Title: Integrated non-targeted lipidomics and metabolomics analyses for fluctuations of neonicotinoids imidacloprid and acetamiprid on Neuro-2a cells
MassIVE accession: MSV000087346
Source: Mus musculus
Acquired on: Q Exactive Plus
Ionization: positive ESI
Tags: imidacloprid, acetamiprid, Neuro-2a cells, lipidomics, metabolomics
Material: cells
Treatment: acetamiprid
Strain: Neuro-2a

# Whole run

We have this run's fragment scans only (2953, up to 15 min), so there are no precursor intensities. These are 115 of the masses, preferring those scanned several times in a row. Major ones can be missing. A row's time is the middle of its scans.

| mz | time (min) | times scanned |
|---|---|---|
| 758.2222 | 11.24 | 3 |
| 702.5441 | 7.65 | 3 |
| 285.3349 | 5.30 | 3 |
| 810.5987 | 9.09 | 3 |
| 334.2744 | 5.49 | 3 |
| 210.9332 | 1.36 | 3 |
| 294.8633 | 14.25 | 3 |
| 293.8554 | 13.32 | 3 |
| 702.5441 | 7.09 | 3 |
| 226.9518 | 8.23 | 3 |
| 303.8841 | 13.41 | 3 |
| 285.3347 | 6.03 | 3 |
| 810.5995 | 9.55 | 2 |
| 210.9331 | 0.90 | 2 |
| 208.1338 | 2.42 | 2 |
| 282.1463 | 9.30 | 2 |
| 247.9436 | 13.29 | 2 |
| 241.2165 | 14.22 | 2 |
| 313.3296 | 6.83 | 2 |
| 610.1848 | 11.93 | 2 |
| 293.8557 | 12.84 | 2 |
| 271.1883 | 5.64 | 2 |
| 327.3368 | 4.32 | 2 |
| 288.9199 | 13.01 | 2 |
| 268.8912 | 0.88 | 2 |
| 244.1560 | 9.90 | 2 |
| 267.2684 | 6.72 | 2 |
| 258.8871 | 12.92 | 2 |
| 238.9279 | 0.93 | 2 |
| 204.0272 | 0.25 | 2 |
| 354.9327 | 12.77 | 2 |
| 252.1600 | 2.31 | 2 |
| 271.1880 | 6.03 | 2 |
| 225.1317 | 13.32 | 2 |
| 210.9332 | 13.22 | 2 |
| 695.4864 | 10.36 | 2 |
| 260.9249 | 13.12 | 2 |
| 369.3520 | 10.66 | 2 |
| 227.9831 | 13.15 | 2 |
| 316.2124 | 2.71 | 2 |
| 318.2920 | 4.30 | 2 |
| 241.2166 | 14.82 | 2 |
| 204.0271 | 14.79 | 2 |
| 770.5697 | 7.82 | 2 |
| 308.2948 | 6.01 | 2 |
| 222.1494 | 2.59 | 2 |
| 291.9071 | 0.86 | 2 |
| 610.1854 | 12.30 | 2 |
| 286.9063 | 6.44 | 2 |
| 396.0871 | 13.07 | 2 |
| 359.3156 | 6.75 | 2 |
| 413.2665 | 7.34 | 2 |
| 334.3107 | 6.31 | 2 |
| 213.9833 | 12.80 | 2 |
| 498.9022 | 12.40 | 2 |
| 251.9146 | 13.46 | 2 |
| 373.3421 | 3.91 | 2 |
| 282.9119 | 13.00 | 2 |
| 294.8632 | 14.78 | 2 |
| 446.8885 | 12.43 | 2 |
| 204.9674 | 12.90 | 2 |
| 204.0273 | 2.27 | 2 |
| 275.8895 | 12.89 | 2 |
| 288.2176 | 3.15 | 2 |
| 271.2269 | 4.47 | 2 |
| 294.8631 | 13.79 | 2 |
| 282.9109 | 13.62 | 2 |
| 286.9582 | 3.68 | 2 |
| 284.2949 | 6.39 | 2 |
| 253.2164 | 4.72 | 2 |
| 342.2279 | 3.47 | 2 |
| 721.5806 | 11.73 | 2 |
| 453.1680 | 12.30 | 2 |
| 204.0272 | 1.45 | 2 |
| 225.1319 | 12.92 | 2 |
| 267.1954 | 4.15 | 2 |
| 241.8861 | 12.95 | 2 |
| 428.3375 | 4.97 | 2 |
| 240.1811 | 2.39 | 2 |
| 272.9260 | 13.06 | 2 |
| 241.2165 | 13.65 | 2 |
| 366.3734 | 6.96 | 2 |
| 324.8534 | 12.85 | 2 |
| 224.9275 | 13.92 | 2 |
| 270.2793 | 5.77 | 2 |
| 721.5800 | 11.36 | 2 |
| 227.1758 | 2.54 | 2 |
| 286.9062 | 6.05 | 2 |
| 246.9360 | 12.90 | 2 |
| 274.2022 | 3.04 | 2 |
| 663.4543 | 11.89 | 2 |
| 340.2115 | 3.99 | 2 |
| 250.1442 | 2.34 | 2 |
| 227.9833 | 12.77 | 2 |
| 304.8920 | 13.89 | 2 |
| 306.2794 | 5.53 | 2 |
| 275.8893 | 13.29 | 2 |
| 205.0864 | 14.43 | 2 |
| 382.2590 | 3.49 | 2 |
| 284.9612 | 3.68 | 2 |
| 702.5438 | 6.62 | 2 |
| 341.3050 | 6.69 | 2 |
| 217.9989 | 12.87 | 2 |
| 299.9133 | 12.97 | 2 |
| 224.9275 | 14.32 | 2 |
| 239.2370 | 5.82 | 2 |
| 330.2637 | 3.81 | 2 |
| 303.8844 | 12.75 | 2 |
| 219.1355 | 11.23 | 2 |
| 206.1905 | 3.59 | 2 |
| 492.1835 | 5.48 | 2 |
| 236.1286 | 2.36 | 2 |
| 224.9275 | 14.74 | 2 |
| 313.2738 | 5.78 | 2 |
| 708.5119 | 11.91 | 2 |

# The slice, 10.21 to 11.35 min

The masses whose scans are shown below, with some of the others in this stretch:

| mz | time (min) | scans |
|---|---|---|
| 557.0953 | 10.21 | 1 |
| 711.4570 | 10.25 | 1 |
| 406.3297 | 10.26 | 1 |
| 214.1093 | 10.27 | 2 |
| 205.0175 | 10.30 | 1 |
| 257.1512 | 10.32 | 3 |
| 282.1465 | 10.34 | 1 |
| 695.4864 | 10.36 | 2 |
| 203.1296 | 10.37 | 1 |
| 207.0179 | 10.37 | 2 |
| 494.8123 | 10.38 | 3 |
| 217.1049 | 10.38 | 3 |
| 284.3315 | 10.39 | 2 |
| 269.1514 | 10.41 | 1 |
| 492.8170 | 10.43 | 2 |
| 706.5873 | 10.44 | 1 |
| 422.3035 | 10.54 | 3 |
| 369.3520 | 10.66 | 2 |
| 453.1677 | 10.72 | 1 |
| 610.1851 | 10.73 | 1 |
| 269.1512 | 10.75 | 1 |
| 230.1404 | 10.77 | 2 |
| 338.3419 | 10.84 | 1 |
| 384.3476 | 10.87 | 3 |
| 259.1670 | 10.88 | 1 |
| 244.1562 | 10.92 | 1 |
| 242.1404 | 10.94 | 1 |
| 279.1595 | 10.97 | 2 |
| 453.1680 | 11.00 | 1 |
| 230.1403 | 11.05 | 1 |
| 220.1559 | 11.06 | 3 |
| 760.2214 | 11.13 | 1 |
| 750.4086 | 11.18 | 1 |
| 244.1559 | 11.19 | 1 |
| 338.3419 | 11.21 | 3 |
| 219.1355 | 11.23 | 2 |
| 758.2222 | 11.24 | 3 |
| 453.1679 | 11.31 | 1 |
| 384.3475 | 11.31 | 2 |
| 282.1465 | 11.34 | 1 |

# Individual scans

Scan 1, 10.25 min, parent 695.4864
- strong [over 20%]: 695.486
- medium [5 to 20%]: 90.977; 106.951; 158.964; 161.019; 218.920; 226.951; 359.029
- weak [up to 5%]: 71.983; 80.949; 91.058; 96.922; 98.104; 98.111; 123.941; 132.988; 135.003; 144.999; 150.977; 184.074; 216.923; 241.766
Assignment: Composition C41H68NaO7+; not identified further. This scan alone may not settle the call.

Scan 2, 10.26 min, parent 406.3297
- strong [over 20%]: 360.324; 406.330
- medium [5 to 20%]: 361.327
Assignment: Best ion formula, uncertain: C23H45NNaO3+. This scan alone may not settle the call. (p = 0.90).
Peak formulas, by exact mass:
- 406.330 C23H45NNaO3+ (precursor)
- 360.324 C22H43NNaO+
Candidates for C23H45NO3 [M+Na]+, with the chance of each:
- Serinolamide A, CCCCCCCCCCCCCC=CCCC(=O)N(C)C(CO)COC, p=0.21
- 11-(dodecanoylamino)undecanoic acid, CCCCCCCCCCCC(=O)NCCCCCCCCCCC(=O)O, p=0.03
- something else, p=0.76

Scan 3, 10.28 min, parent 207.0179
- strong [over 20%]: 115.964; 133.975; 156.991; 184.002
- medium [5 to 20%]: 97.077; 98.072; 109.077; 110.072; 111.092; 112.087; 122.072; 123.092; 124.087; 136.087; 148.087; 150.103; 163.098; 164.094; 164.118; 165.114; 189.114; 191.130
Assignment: Unassigned.

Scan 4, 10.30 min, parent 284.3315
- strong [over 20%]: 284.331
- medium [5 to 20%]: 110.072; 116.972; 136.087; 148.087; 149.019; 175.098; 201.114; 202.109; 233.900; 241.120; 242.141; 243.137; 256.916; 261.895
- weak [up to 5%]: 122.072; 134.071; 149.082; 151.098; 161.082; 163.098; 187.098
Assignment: Not annotated.

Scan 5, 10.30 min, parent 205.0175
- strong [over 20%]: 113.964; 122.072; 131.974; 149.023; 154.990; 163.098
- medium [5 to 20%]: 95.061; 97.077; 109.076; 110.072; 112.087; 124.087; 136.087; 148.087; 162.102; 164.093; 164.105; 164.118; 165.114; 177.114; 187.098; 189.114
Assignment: Reads as iron adduct ion (FeC7H9N4+). This scan alone may not settle the call. (p = 0.75)

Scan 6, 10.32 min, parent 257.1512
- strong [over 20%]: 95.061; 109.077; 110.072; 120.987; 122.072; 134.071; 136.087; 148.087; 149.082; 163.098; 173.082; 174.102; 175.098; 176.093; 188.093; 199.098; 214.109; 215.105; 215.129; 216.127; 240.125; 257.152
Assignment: Best ion formula, uncertain: C13H17N6+. Another ion of the same compound would help confirm this. (p = 0.77).
Peak formulas, by exact mass:
- 257.152 C13H17N6+ (precursor)
- 240.125 C13H14N5+
- 215.129 C12H15N4+
- 215.105 C10H11N6+
- 214.109 C11H12N5+
- 199.098 C11H11N4+
- 176.093 C8H10N5+
- 175.098 C9H11N4+
- 174.102 C10H12N3+
- 173.082 C9H9N4+
- 163.098 C8H11N4+
- 149.082 C7H9N4+
- 148.087 C8H10N3+
- 136.087 C7H10N3+
- 134.071 C7H8N3+
- 122.072 C6H8N3+
- 110.072 C5H8N3+
- 109.077 C6H9N2+
- 95.061 C5H7N2+

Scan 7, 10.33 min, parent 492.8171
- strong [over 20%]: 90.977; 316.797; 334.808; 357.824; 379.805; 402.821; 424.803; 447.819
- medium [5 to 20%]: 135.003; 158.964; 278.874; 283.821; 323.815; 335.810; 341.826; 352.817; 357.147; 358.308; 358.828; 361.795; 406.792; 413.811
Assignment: Reads as inorganic or metal-containing ion. (p = 0.80)

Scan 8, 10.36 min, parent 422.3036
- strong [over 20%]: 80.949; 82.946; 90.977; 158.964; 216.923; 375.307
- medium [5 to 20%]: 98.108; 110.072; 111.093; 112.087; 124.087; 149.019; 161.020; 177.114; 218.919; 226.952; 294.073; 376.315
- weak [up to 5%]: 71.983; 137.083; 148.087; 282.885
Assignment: Fragments with one fitting formula: 124.087 C6H10N3+, 111.093 C6H11N2+.

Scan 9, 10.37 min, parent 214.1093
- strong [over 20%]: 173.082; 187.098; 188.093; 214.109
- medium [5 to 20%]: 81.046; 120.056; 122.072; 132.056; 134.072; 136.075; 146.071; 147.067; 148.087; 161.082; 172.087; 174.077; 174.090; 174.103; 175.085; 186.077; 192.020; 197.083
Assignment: Best ion formula, uncertain: C11H12N5+. This spectrum alone may not be enough to confirm it. (p = 0.79).
Peak formulas, by exact mass:
- 214.109 C11H12N5+ (precursor)
- 197.083 C11H9N4+
- 188.093 C9H10N5+
- 187.098 C10H11N4+
- 186.077 C9H8N5+
- 175.085 C8H9N5+•
- 174.103 C10H12N3+
- 174.090 C9H10N4+•
- 174.077 C8H8N5+
- 173.082 C9H9N4+
- 172.087 C10H10N3+
- 161.082 C8H9N4+
- 148.087 C8H10N3+
- 147.067 C7H7N4+
- 146.071 C8H8N3+
- 136.075 C6H8N4+•
- 134.072 C7H8N3+
- 132.056 C7H6N3+
- 122.072 C6H8N3+
- 120.056 C6H6N3+
- 81.046 C4H5N2+

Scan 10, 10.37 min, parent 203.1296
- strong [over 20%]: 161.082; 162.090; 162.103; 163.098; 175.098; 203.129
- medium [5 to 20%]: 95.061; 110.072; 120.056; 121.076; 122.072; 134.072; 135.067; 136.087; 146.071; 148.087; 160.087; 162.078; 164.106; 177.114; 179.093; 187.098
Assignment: Best ion formula, uncertain: C11H15N4+. This spectrum alone may not be enough to confirm it. (p = 0.61).
Peak formulas, by exact mass:
- 203.129 C11H15N4+ (precursor)
- 187.098 C10H11N4+
- 175.098 C9H11N4+
- 164.106 C8H12N4+•
- 163.098 C8H11N4+
- 162.103 C9H12N3+
- 161.082 C8H9N4+
- 160.087 C9H10N3+
- 148.087 C8H10N3+
- 146.071 C8H8N3+
- 136.087 C7H10N3+
- 135.067 C6H7N4+
- 134.072 C7H8N3+
- 122.072 C6H8N3+
- 121.076 C7H9N2+
- 120.056 C6H6N3+
- 110.072 C5H8N3+
- 95.061 C5H7N2+

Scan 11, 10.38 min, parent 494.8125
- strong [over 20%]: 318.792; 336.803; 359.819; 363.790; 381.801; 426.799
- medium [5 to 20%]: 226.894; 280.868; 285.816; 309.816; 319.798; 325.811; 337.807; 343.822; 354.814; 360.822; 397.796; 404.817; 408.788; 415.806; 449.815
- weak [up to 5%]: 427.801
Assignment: Reads as inorganic or metal-containing ion. (p = 0.80)

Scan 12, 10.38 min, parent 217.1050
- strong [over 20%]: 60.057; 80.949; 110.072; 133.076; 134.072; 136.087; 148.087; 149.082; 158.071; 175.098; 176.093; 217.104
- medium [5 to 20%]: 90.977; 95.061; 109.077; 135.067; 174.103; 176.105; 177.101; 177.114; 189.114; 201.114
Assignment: Fragments with one fitting formula: 148.087 C8H10N3+, 136.087 C7H10N3+, 134.072 C7H8N3+, 133.076 C8H9N2+, 109.077 C6H9N2+, 95.061 C5H7N2+.

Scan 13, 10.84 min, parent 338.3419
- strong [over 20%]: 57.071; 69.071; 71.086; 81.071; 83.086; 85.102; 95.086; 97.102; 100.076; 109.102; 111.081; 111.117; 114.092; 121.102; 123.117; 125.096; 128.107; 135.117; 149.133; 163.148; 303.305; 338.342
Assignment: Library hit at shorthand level: FA 22:1 amide | C22H43NO | [M+H]+. Double-bond position and branching are not determined. Compound class: fatty acid amide.
Peak formulas, by exact mass:
- 338.342 C22H44NO+ (precursor)
- 303.305 C22H39+
- 163.148 C12H19+
- 149.133 C11H17+
- 135.117 C10H15+
- 128.107 C7H14NO+
- 125.096 C8H13O+
- 123.117 C9H15+
- 121.102 C9H13+
- 114.092 C6H12NO+
- 111.117 C8H15+
- 111.081 C7H11O+
- 109.102 C8H13+
- 100.076 C5H10NO+
- 97.102 C7H13+
- 95.086 C7H11+
- 85.102 C6H13+
- 83.086 C6H11+
- 81.071 C6H9+
- 71.086 C5H11+
- 69.071 C5H9+
- 57.071 C4H9+

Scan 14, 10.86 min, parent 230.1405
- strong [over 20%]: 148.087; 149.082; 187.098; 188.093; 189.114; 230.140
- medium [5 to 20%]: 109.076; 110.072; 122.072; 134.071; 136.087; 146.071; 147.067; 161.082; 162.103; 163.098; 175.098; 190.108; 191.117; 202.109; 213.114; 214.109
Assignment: Best ion formula, uncertain: C12H16N5+. Another ion of the same compound would help confirm this. (p = 0.59).
Peak formulas, by exact mass:
- 230.140 C12H16N5+ (precursor)
- 214.109 C11H12N5+
- 213.114 C12H13N4+
- 202.109 C10H12N5+
- 191.117 C9H13N5+•
- 189.114 C10H13N4+
- 188.093 C9H10N5+
- 187.098 C10H11N4+
- 175.098 C9H11N4+
- 163.098 C8H11N4+
- 162.103 C9H12N3+
- 161.082 C8H9N4+
- 149.082 C7H9N4+
- 148.087 C8H10N3+
- 147.067 C7H7N4+
- 146.071 C8H8N3+
- 136.087 C7H10N3+
- 134.071 C7H8N3+
- 122.072 C6H8N3+
- 110.072 C5H8N3+
- 109.076 C6H9N2+

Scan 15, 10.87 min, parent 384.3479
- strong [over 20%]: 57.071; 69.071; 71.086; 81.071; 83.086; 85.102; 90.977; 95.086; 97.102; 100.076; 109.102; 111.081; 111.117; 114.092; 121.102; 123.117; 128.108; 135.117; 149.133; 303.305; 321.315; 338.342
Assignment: C23H46NO3+; most likely C23H45NO3 as [M+H]+. No structure assigned. (p = 0.91).
Peak formulas, by exact mass:
- 338.342 C22H44NO+
- 321.315 C22H41O+
- 303.305 C22H39+
- 149.133 C11H17+
- 135.117 C10H15+
- 128.108 C7H14NO+
- 123.117 C9H15+
- 121.102 C9H13+
- 114.092 C6H12NO+
- 111.117 C8H15+
- 111.081 C7H11O+
- 109.102 C8H13+
- 100.076 C5H10NO+
- 97.102 C7H13+
- 95.086 C7H11+
- 85.102 C6H13+
- 83.086 C6H11+
- 81.071 C6H9+
- 71.086 C5H11+
- 69.071 C5H9+
- 57.071 C4H9+
Candidates for C23H45NO3 [M+H]+, with the chance of each:
- 23-amino-23-oxotricosanoic acid, NC(=O)CCCCCCCCCCCCCCCCCCCCCC(=O)O, p=0.09
- 2-amino-8-oxotricosanoic acid, CCCCCCCCCCCCCCCC(=O)CCCCCC(N)C(=O)O, p=0.05
- something else, p=0.86

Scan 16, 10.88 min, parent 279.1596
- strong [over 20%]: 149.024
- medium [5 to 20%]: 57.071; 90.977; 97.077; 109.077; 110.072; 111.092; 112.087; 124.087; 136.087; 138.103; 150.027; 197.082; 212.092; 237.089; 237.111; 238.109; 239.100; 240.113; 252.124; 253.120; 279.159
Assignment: Composition C16H23O4+; not identified further. (p = 0.96). Class: Benzene and substituted derivatives.
Peak formulas, by exact mass:
- 279.159 C16H23O4+ (precursor)
- 197.082 C10H13O4+
- 149.024 C8H5O3+
- 57.071 C4H9+
Candidates for C16H22O4 [M+H]+, with the chance of each:
- O=C1CCC2(CC1)OOC1(O2)C2CC3CC(C2)CC1C3, p=0.10
- Dibutyl phthalate, CCCCOC(=O)c1ccccc1C(=O)OCCCC, p=0.03
- something else, p=0.87

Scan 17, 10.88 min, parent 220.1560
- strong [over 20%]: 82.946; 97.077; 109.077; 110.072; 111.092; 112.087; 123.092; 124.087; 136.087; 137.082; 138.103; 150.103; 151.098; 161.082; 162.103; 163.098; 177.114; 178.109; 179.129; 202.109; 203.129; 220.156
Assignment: Best ion formula, uncertain: C11H18N5+. (p = 0.52).
Peak formulas, by exact mass:
- 220.156 C11H18N5+ (precursor)
- 203.129 C11H15N4+
- 179.129 C9H15N4+
- 178.109 C8H12N5+
- 163.098 C8H11N4+
- 162.103 C9H12N3+
- 161.082 C8H9N4+
- 151.098 C7H11N4+
- 150.103 C8H12N3+
- 138.103 C7H12N3+
- 137.082 C6H9N4+
- 136.087 C7H10N3+
- 124.087 C6H10N3+
- 123.092 C7H11N2+
- 112.087 C5H10N3+
- 111.092 C6H11N2+
- 110.072 C5H8N3+
- 109.077 C6H9N2+
- 97.077 C5H9N2+

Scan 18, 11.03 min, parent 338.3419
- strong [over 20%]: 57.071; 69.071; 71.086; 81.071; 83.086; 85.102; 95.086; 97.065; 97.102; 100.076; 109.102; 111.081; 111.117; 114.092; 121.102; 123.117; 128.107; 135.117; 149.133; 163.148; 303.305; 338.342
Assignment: Composition C22H44NO+; not identified further. (p = 1.00). Class: Fatty Acyls.
Peak formulas, by exact mass:
- 338.342 C22H44NO+ (precursor)
- 303.305 C22H39+
- 163.148 C12H19+
- 149.133 C11H17+
- 135.117 C10H15+
- 128.107 C7H14NO+
- 123.117 C9H15+
- 121.102 C9H13+
- 114.092 C6H12NO+
- 111.117 C8H15+
- 111.081 C7H11O+
- 109.102 C8H13+
- 100.076 C5H10NO+
- 97.102 C7H13+
- 97.065 C6H9O+
- 95.086 C7H11+
- 85.102 C6H13+
- 83.086 C6H11+
- 81.071 C6H9+
- 71.086 C5H11+
- 69.071 C5H9+
- 57.071 C4H9+

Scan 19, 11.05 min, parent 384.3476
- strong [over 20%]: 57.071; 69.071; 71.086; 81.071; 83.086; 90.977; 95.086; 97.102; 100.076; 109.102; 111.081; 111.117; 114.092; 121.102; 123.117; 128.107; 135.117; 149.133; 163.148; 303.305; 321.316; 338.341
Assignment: C23H46NO3+; most likely C23H45NO3 as [M+H]+. No structure assigned. (p = 0.96).
Peak formulas, by exact mass:
- 338.341 C22H44NO+
- 321.316 C22H41O+
- 303.305 C22H39+
- 163.148 C12H19+
- 149.133 C11H17+
- 135.117 C10H15+
- 128.107 C7H14NO+
- 123.117 C9H15+
- 121.102 C9H13+
- 114.092 C6H12NO+
- 111.117 C8H15+
- 111.081 C7H11O+
- 109.102 C8H13+
- 100.076 C5H10NO+
- 97.102 C7H13+
- 95.086 C7H11+
- 83.086 C6H11+
- 81.071 C6H9+
- 71.086 C5H11+
- 69.071 C5H9+
- 57.071 C4H9+

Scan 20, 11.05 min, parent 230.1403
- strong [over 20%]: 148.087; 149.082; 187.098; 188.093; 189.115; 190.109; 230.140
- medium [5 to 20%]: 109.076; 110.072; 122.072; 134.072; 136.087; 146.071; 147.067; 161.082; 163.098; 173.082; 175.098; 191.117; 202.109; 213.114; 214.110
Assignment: Best ion formula, uncertain: C12H16N5+. Another ion of the same compound would help confirm this. (p = 0.51).
Peak formulas, by exact mass:
- 230.140 C12H16N5+ (precursor)
- 214.110 C11H12N5+
- 213.114 C12H13N4+
- 202.109 C10H12N5+
- 191.117 C9H13N5+•
- 190.109 C9H12N5+
- 189.115 C10H13N4+
- 188.093 C9H10N5+
- 187.098 C10H11N4+
- 175.098 C9H11N4+
- 173.082 C9H9N4+
- 163.098 C8H11N4+
- 161.082 C8H9N4+
- 149.082 C7H9N4+
- 148.087 C8H10N3+
- 147.067 C7H7N4+
- 146.071 C8H8N3+
- 136.087 C7H10N3+
- 134.072 C7H8N3+
- 122.072 C6H8N3+
- 110.072 C5H8N3+
- 109.076 C6H9N2+

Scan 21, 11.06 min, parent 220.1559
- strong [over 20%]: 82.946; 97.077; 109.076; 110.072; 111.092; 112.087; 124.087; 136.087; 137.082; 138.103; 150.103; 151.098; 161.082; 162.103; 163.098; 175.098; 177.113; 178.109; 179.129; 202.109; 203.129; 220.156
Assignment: Best ion formula, uncertain: C11H18N5+. (p = 0.52).
Peak formulas, by exact mass:
- 220.156 C11H18N5+ (precursor)
- 203.129 C11H15N4+
- 179.129 C9H15N4+
- 178.109 C8H12N5+
- 175.098 C9H11N4+
- 163.098 C8H11N4+
- 162.103 C9H12N3+
- 161.082 C8H9N4+
- 151.098 C7H11N4+
- 150.103 C8H12N3+
- 138.103 C7H12N3+
- 137.082 C6H9N4+
- 136.087 C7H10N3+
- 124.087 C6H10N3+
- 112.087 C5H10N3+
- 111.092 C6H11N2+
- 110.072 C5H8N3+
- 109.076 C6H9N2+
- 97.077 C5H9N2+

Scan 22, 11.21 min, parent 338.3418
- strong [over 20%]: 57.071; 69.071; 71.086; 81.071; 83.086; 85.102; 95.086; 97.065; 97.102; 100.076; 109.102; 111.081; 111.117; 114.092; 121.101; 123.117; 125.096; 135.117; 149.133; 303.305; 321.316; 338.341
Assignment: FA 22:1 amide, C22H43NO, [M+H]+ (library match). (fatty acid amide).
Peak formulas, by exact mass:
- 338.341 C22H44NO+ (precursor)
- 321.316 C22H41O+
- 303.305 C22H39+
- 149.133 C11H17+
- 135.117 C10H15+
- 125.096 C8H13O+
- 123.117 C9H15+
- 121.101 C9H13+
- 114.092 C6H12NO+
- 111.117 C8H15+
- 111.081 C7H11O+
- 109.102 C8H13+
- 100.076 C5H10NO+
- 97.102 C7H13+
- 97.065 C6H9O+
- 95.086 C7H11+
- 85.102 C6H13+
- 83.086 C6H11+
- 81.071 C6H9+
- 71.086 C5H11+
- 69.071 C5H9+
- 57.071 C4H9+

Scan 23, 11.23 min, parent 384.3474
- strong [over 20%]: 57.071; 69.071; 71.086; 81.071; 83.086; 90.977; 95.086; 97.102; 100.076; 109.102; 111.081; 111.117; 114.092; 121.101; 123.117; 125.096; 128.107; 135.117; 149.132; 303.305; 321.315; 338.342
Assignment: C23H46NO3+; most likely C23H45NO3 as [M+H]+. No structure assigned. (p = 0.96).
Peak formulas, by exact mass:
- 338.342 C22H44NO+
- 321.315 C22H41O+
- 303.305 C22H39+
- 149.132 C11H17+
- 135.117 C10H15+
- 128.107 C7H14NO+
- 125.096 C8H13O+
- 123.117 C9H15+
- 121.101 C9H13+
- 114.092 C6H12NO+
- 111.117 C8H15+
- 111.081 C7H11O+
- 109.102 C8H13+
- 100.076 C5H10NO+
- 97.102 C7H13+
- 95.086 C7H11+
- 83.086 C6H11+
- 81.071 C6H9+
- 71.086 C5H11+
- 69.071 C5H9+
- 57.071 C4H9+

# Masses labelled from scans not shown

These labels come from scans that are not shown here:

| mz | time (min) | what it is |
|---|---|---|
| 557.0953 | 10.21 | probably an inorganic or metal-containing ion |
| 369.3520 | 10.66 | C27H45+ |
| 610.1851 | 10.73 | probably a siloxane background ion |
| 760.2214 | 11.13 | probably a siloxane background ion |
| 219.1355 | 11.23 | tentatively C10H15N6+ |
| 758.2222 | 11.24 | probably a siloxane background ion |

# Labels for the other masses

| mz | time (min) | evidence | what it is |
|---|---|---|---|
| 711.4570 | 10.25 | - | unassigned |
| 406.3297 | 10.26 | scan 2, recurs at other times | tentatively C23H45NNaO3+ (perhaps background, or a peak's tail) |
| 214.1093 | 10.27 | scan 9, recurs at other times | tentatively C11H12N5+ (perhaps background, or a peak's tail) |
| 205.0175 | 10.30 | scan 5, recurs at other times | probably an iron adduct ion (perhaps background, or a peak's tail) |
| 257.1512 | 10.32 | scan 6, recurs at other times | tentatively C13H17N6+ (perhaps background, or a peak's tail) |
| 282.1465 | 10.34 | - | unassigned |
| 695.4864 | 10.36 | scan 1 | probably C41H68NaO7+ |
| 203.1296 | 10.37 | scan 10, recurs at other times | tentatively C11H15N4+ (perhaps background, or a peak's tail) |
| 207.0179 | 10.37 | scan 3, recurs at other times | unassigned (perhaps background, or a peak's tail) |
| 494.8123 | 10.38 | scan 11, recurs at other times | probably an inorganic or metal-containing ion (perhaps background, or a peak's tail) |
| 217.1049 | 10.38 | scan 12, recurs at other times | unassigned (perhaps background, or a peak's tail) |
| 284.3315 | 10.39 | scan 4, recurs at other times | unassigned (perhaps background, or a peak's tail) |
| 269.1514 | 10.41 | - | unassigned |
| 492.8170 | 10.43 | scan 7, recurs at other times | probably an inorganic or metal-containing ion (perhaps background, or a peak's tail) |
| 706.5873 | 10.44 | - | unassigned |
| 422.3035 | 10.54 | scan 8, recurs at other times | unassigned (perhaps background, or a peak's tail) |
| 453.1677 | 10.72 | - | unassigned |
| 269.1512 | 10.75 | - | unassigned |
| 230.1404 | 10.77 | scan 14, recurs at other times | tentatively C12H16N5+ (perhaps background, or a peak's tail) |
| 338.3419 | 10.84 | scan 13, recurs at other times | putatively FA 22:1 amide, C22H43NO [M+H]+, usually a lab contaminant (perhaps background, or a peak's tail) |
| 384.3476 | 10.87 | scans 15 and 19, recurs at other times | probably C23H45NO3 [M+H]+ (perhaps background, or a peak's tail) |
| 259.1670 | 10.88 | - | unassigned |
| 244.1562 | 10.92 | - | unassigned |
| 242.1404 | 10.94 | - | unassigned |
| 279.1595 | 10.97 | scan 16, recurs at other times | C16H23O4+ (perhaps background, or a peak's tail) |
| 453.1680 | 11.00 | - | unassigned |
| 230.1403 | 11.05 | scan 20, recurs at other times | tentatively C12H16N5+ (perhaps background, or a peak's tail) |
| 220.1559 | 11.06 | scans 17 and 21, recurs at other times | tentatively C11H18N5+ (perhaps background, or a peak's tail) |
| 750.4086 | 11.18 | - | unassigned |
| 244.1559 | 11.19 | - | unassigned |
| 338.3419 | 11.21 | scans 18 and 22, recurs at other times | putatively FA 22:1 amide, C22H43NO [M+H]+, usually a lab contaminant (perhaps background, or a peak's tail) |
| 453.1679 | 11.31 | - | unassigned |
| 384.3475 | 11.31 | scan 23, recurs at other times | probably C23H45NO3 [M+H]+ (perhaps background, or a peak's tail) |
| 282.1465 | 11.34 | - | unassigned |